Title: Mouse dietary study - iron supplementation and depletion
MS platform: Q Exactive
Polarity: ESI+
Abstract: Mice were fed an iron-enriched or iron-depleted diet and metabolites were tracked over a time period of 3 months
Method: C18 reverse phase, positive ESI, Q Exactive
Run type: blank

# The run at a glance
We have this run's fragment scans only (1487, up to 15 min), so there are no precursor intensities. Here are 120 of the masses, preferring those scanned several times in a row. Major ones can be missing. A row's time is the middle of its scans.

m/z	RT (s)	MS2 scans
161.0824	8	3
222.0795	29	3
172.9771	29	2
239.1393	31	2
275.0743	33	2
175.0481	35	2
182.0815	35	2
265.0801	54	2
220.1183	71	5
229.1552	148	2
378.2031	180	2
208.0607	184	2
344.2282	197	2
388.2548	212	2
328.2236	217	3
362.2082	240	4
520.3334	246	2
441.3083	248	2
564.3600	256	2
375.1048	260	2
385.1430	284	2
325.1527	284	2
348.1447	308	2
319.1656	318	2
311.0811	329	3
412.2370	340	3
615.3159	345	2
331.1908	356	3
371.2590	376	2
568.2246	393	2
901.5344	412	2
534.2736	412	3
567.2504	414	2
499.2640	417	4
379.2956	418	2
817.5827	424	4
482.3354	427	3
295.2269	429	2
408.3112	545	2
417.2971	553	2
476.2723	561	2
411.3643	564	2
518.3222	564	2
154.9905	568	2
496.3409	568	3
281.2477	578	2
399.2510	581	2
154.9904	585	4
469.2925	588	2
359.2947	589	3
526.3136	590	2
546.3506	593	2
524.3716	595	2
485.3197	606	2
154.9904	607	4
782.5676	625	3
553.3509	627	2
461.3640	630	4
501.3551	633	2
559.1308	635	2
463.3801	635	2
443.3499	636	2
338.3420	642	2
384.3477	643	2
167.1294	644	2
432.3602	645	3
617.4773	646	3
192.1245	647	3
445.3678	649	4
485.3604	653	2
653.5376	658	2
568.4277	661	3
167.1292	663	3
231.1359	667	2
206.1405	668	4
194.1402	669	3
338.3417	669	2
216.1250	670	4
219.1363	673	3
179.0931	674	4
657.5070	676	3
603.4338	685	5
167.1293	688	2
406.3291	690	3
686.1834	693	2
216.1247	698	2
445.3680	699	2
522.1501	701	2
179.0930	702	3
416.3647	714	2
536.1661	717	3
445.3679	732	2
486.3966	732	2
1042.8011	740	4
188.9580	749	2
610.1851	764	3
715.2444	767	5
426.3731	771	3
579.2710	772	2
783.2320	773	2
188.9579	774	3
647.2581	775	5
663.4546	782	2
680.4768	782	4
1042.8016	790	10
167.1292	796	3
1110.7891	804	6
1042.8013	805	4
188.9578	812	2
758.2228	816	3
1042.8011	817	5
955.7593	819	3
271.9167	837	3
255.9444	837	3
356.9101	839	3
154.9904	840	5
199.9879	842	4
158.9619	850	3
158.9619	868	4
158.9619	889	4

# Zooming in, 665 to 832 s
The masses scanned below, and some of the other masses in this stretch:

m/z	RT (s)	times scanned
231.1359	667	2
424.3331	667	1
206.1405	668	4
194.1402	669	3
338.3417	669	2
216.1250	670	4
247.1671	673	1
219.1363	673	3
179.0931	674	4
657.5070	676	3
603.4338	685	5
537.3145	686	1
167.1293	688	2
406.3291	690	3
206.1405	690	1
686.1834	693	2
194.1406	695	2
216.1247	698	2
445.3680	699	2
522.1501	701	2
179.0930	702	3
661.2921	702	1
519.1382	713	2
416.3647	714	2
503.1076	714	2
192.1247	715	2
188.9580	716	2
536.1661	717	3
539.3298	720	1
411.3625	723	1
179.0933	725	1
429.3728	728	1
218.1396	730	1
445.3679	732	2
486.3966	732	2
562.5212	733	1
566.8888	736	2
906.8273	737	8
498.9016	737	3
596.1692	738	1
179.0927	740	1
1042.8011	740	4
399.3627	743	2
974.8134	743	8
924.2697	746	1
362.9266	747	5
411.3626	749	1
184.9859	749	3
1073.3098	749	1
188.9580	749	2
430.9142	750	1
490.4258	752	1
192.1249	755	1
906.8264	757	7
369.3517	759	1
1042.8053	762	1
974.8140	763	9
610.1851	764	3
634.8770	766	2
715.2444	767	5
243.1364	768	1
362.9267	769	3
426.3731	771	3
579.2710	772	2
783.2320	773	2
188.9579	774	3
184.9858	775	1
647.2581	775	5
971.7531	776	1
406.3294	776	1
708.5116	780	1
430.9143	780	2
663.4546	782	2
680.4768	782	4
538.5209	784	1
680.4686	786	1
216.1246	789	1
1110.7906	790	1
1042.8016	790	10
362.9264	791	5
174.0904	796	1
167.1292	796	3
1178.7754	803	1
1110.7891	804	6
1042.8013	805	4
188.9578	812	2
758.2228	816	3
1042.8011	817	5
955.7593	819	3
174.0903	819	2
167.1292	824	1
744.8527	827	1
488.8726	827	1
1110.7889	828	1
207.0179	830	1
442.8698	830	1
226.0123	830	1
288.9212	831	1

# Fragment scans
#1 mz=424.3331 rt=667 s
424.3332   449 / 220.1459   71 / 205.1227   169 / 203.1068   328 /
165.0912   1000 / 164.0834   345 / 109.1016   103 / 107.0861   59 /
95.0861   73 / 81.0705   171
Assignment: Formula only (level 4): ion C29H44O2+; adduct uncertain.
Fragment ions:
  m/z 424.3332 C29H44O2+ (precursor)
  m/z 205.1227 C13H17O2+
  m/z 203.1068 C13H15O2+
  m/z 165.0912 C10H13O2+
  m/z 164.0834 C10H12O2+•
  m/z 109.1016 C8H13+
  m/z 107.0861 C8H11+
  m/z 95.0861 C7H11+
  m/z 81.0705 C6H9+

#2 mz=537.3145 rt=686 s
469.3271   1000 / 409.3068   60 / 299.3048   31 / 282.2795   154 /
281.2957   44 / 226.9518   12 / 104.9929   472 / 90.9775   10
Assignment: Tentative formulas, best first: C26H46N2NaO8+, score 0.25. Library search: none.

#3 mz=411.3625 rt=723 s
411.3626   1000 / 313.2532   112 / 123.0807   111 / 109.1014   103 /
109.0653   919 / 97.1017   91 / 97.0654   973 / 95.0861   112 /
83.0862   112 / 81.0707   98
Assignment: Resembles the [M+H]+ spectrum of Brassicasterol (CC(C)C(C)C=CC(C)C1CCC2C3CC=C4CC(O)CCC4(C)C3CCC12C, m/z 399.3621); the precursor differs by +C. 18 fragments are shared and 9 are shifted. That gives C29H46O ([M+H]+). The formula is firmer than the structure.
Fragment ions:
  m/z 411.3626 C29H47O+ (precursor)
  m/z 123.0807 C8H11O+
  m/z 109.1014 C8H13+
  m/z 109.0653 C7H9O+
  m/z 97.1017 C7H13+
  m/z 97.0654 C6H9O+
  m/z 95.0861 C7H11+
  m/z 83.0862 C6H11+
  m/z 81.0707 C6H9+

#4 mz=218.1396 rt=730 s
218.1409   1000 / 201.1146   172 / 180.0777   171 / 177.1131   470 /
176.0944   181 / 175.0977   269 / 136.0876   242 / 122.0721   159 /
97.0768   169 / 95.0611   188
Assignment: Tentative composition C11H16N5+. This spectrum alone may not be enough to confirm it. Confidence 0.78.
Fragment ions:
  m/z 218.1409 C11H16N5+ (precursor)
  m/z 201.1146 C11H13N4+
  m/z 176.0944 C8H10N5+
  m/z 175.0977 C9H11N4+
  m/z 136.0876 C7H10N3+
  m/z 122.0721 C6H8N3+
  m/z 97.0768 C5H9N2+
  m/z 95.0611 C5H7N2+

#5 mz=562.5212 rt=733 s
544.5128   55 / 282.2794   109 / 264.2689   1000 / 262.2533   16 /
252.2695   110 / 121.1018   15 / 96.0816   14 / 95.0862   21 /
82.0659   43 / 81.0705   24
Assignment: Cer 18:1;O2/18:2, C36H67NO3, [M+H]+; ceramide by its class-specific fragments.
Fragment ions:
  m/z 282.2794 C18H36NO+
  m/z 264.2689 C18H34N+
  m/z 252.2695 C17H34N+
  m/z 82.0659 C5H8N+

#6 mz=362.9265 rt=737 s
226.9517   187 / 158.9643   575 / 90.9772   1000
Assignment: Reads as salt cluster ion. Confidence 0.80.

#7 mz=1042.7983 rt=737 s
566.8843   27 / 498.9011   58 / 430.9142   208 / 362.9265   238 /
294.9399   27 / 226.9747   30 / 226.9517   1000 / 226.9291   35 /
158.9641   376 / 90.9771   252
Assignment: Reads as salt cluster ion. Confidence 0.90.

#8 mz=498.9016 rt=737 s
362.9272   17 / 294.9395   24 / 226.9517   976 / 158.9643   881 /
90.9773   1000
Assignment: Reads as salt cluster ion. Confidence 0.96.

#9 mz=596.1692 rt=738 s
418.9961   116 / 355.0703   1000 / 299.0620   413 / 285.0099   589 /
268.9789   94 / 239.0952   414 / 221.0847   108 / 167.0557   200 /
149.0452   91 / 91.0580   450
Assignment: Reads as siloxane background ion. Confidence 0.95.

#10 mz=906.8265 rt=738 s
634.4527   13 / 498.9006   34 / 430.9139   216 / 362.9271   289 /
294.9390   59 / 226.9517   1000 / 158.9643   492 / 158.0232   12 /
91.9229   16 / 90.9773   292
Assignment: Reads as salt cluster ion. This scan alone may not settle the call. Confidence 0.88.

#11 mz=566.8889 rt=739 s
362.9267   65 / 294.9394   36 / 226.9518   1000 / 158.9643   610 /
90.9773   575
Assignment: Reads as salt cluster ion. Confidence 0.80.

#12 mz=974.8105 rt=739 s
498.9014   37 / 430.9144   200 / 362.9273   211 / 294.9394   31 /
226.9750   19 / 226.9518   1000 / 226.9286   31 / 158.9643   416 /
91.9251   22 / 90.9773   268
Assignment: Reads as salt cluster ion. Confidence 0.88.

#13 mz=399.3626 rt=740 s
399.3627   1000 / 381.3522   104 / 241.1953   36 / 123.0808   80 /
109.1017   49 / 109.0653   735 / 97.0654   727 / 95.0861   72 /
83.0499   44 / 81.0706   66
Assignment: Tentatively campest-4-en-3-one, CC(C)C(C)CCC(C)C1CCC2C3CCC4=CC(=O)CCC4(C)C3CCC12C (C28H46O, [M+H]+). Confidence 0.70.
Fragment ions:
  m/z 399.3627 C28H47O+ (precursor)
  m/z 381.3522 C28H45+
  m/z 241.1953 C18H25+
  m/z 123.0808 C8H11O+
  m/z 109.1017 C8H13+
  m/z 109.0653 C7H9O+
  m/z 97.0654 C6H9O+
  m/z 95.0861 C7H11+
  m/z 83.0499 C5H7O+
  m/z 81.0706 C6H9+
Candidates for C28H46O [M+H]+, with the chance of each:
  70% campest-4-en-3-one, CC(C)C(C)CCC(C)C1CCC2C3CCC4=CC(=O)CCC4(C)C3CCC12C
  3% CCC(C)CCCC(C)C1CCC2C3CCC4=CC(=O)CCC4(C)C3CCC12C
  27% none of these

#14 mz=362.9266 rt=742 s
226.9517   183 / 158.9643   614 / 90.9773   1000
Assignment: Reads as salt cluster ion. Confidence 0.80.

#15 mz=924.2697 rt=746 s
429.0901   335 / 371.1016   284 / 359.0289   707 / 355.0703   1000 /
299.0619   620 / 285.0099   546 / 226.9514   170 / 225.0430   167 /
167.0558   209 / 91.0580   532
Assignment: Reads as siloxane background ion. Confidence 0.95.

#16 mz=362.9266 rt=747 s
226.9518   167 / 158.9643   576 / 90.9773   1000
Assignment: Reads as salt cluster ion. Confidence 0.94.

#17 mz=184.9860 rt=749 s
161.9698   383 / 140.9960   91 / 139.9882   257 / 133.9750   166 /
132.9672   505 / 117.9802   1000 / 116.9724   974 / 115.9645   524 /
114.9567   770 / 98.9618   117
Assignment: Reads as inorganic or metal-containing ion. Confidence 0.80.

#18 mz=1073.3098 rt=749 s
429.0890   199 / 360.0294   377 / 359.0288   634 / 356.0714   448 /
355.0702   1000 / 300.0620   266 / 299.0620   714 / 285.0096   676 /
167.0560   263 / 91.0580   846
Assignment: Reads as siloxane background ion. Confidence 0.95.

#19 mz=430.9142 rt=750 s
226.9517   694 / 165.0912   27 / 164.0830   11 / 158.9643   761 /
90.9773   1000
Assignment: Reads as salt cluster ion. Confidence 0.84.

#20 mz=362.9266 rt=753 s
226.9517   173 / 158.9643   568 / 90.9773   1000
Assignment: Reads as salt cluster ion. Confidence 0.94.

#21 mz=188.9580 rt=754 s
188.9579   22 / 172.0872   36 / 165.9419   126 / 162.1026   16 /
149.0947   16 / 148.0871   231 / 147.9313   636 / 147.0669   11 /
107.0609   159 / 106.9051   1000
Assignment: No confident formula. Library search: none.

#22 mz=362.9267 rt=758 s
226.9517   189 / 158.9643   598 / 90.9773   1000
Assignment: Reads as salt cluster ion. Confidence 0.80.

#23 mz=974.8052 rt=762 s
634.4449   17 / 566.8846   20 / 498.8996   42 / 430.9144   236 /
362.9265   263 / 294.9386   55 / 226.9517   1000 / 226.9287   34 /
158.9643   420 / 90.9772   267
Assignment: Reads as salt cluster ion (C14H10O24F6Na13+). Confidence 0.88.

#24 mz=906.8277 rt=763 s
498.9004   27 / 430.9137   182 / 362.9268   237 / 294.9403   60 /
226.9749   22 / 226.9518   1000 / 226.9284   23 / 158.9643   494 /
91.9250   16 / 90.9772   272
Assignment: Reads as salt cluster ion. This scan alone may not settle the call. Confidence 0.88.

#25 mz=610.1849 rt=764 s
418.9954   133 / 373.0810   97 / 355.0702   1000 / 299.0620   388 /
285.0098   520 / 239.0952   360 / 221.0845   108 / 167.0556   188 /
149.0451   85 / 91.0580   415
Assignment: Reads as siloxane background ion. Confidence 0.95.

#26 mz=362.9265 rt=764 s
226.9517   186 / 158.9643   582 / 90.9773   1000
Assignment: Reads as salt cluster ion. Confidence 0.80.

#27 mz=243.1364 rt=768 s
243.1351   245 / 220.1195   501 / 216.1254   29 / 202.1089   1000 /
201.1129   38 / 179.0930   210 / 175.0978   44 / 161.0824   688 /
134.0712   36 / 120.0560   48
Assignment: Tentative composition C12H15N6+. Another ion of the same compound would help confirm this. Confidence 0.90.
Fragment ions:
  m/z 243.1351 C12H15N6+ (precursor)
  m/z 202.1089 C10H12N5+
  m/z 175.0978 C9H11N4+
  m/z 161.0824 C8H9N4+
  m/z 120.0560 C6H6N3+

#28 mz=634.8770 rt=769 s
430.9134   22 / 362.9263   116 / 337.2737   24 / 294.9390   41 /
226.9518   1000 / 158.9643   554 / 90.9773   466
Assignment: Reads as salt cluster ion. Confidence 0.80.

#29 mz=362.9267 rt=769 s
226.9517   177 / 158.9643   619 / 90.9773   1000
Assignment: Reads as salt cluster ion. Confidence 0.94.

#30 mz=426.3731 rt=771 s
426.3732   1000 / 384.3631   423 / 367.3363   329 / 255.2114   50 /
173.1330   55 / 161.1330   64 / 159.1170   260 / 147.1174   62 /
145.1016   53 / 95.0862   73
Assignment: Tentative composition C29H48NO+. Confidence 0.76.
Fragment ions:
  m/z 426.3732 C29H48NO+ (precursor)
  m/z 384.3631 C27H46N+
  m/z 367.3363 C27H43+
  m/z 255.2114 C19H27+
  m/z 173.1330 C13H17+
  m/z 161.1330 C12H17+
  m/z 159.1170 C12H15+
  m/z 147.1174 C11H15+
  m/z 145.1016 C11H13+
  m/z 95.0862 C7H11+
Candidates, with the chance of each:
  7% CC(=O)NC1CCC2(C)C(=CC=C3C2CCC2(C)C3CCC2C(C)CCCC(C)C)C1 as [M+H]+
  4% CC(=O)NC1CC2C3CCC(C(C)CCCC(C)C)C3(C)CCC2C2(C)CCC(O)CC12O as [M+H-2H2O]+
  89% none of these

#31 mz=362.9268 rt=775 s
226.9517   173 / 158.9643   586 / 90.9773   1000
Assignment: Reads as salt cluster ion. Confidence 0.94.

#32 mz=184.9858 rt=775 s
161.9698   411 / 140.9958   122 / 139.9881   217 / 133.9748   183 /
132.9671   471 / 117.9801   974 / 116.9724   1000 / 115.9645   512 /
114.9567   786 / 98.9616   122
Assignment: Reads as inorganic or metal-containing ion. Confidence 0.80.

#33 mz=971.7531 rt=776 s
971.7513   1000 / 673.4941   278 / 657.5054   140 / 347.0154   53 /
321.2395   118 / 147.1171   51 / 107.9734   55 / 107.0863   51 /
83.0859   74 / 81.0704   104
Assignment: Tentative composition C57H104NaO10+. Another ion of the same compound would help confirm this.

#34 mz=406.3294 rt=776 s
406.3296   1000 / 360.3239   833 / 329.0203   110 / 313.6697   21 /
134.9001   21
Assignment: Tentative composition C23H45NNaO3+. Confidence 0.84.
Fragment ions:
  m/z 406.3296 C23H45NNaO3+ (precursor)
  m/z 360.3239 C22H43NNaO+
Candidates for C23H45NO3 [M+Na]+, with the chance of each:
  7% 11-(dodecanoylamino)undecanoic acid, CCCCCCCCCCCC(=O)NCCCCCCCCCCC(=O)O
  5% Serinolamide A, CCCCCCCCCCCCCC=CCCC(=O)N(C)C(CO)COC
  88% none of these

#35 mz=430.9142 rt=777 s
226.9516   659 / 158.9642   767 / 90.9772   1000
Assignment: Reads as salt cluster ion. Confidence 0.84.

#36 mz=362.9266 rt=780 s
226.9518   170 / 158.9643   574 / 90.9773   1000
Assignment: Reads as salt cluster ion. Confidence 0.94.

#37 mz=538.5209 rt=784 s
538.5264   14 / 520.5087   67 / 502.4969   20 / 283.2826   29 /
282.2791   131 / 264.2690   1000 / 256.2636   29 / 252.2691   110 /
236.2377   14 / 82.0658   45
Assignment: Lipid: Cer 18:1;O2/16:0 (C34H67NO3, [M+H]+).
Fragment ions:
  m/z 538.5264 C34H68NO3+ (precursor)
  m/z 520.5087 C34H66NO2+
  m/z 282.2791 C18H36NO+
  m/z 264.2690 C18H34N+
  m/z 252.2691 C17H34N+
  m/z 82.0658 C5H8N+

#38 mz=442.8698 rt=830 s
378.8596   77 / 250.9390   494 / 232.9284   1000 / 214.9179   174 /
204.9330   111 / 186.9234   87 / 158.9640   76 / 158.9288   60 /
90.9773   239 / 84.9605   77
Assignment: Reads as inorganic or metal-containing ion. Confidence 0.80.

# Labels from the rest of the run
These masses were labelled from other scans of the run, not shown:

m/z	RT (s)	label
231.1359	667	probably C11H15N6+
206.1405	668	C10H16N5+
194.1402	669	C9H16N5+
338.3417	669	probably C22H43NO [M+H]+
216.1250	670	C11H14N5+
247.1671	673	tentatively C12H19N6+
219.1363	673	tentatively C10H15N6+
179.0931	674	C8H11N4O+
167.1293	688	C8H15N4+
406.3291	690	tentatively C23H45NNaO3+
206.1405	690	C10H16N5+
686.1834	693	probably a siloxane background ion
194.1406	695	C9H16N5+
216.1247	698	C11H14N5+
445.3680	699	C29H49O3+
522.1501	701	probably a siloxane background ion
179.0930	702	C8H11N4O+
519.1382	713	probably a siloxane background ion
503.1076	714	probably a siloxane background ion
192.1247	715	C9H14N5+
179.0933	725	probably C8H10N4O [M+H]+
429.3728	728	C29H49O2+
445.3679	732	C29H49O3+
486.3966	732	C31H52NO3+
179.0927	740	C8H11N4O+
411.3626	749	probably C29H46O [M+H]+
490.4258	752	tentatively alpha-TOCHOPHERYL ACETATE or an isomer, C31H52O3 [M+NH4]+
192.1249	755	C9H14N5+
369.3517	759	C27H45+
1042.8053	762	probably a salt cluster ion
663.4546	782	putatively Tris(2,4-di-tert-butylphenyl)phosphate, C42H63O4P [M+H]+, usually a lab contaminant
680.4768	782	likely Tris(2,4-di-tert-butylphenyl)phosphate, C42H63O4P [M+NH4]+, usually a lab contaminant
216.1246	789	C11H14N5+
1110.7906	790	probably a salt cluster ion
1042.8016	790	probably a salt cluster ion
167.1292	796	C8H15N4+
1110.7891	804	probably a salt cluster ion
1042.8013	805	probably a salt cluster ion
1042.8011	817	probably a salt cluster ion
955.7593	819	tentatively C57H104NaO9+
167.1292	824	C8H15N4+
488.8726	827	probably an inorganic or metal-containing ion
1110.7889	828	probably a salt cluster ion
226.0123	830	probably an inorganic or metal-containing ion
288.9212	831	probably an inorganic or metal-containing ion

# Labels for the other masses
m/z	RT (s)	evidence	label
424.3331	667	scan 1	C29H44O2+
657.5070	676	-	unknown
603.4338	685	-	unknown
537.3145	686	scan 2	unknown
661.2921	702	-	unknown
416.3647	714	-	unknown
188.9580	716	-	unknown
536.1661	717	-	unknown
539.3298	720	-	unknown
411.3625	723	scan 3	probably C29H46O [M+H]+
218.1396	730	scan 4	tentatively C11H16N5+
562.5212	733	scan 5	Cer 18:1;O2/18:2, C36H67NO3 [M+H]+
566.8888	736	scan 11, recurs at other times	probably a salt cluster ion (perhaps background, or a peak's tail)
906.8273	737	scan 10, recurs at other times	probably a salt cluster ion (perhaps background, or a peak's tail)
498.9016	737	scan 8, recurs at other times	probably a salt cluster ion (perhaps background, or a peak's tail)
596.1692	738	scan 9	probably a siloxane background ion
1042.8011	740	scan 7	probably a salt cluster ion
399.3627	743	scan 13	tentatively campest-4-en-3-one, C28H46O [M+H]+
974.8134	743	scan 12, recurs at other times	probably a salt cluster ion (perhaps background, or a peak's tail)
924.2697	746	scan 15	probably a siloxane background ion
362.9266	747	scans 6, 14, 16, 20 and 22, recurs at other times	probably a salt cluster ion (perhaps background, or a peak's tail)
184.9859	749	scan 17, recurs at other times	probably an inorganic or metal-containing ion (perhaps background, or a peak's tail)
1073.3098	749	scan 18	probably a siloxane background ion
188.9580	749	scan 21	unknown
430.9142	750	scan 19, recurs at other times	probably a salt cluster ion (perhaps background, or a peak's tail)
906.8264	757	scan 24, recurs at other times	probably a salt cluster ion (perhaps background, or a peak's tail)
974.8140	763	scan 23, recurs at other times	probably a salt cluster ion (perhaps background, or a peak's tail)
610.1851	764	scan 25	probably a siloxane background ion
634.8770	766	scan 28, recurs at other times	probably a salt cluster ion (perhaps background, or a peak's tail)
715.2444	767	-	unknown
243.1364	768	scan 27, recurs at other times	tentatively C12H15N6+ (perhaps background, or a peak's tail)
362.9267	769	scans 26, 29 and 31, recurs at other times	probably a salt cluster ion (perhaps background, or a peak's tail)
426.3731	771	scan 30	tentatively C29H48NO+
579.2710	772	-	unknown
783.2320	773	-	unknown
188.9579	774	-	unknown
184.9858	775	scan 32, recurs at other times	probably an inorganic or metal-containing ion (perhaps background, or a peak's tail)
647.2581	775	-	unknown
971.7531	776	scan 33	tentatively C57H104NaO10+
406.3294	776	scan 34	tentatively C23H45NNaO3+
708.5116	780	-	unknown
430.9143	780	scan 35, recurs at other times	probably a salt cluster ion (perhaps background, or a peak's tail)
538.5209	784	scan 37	Cer 18:1;O2/16:0, C34H67NO3 [M+H]+
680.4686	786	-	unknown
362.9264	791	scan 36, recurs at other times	probably a salt cluster ion (perhaps background, or a peak's tail)
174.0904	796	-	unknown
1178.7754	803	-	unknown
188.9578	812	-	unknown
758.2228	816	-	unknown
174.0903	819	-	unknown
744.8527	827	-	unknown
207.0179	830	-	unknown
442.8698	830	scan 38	probably an inorganic or metal-containing ion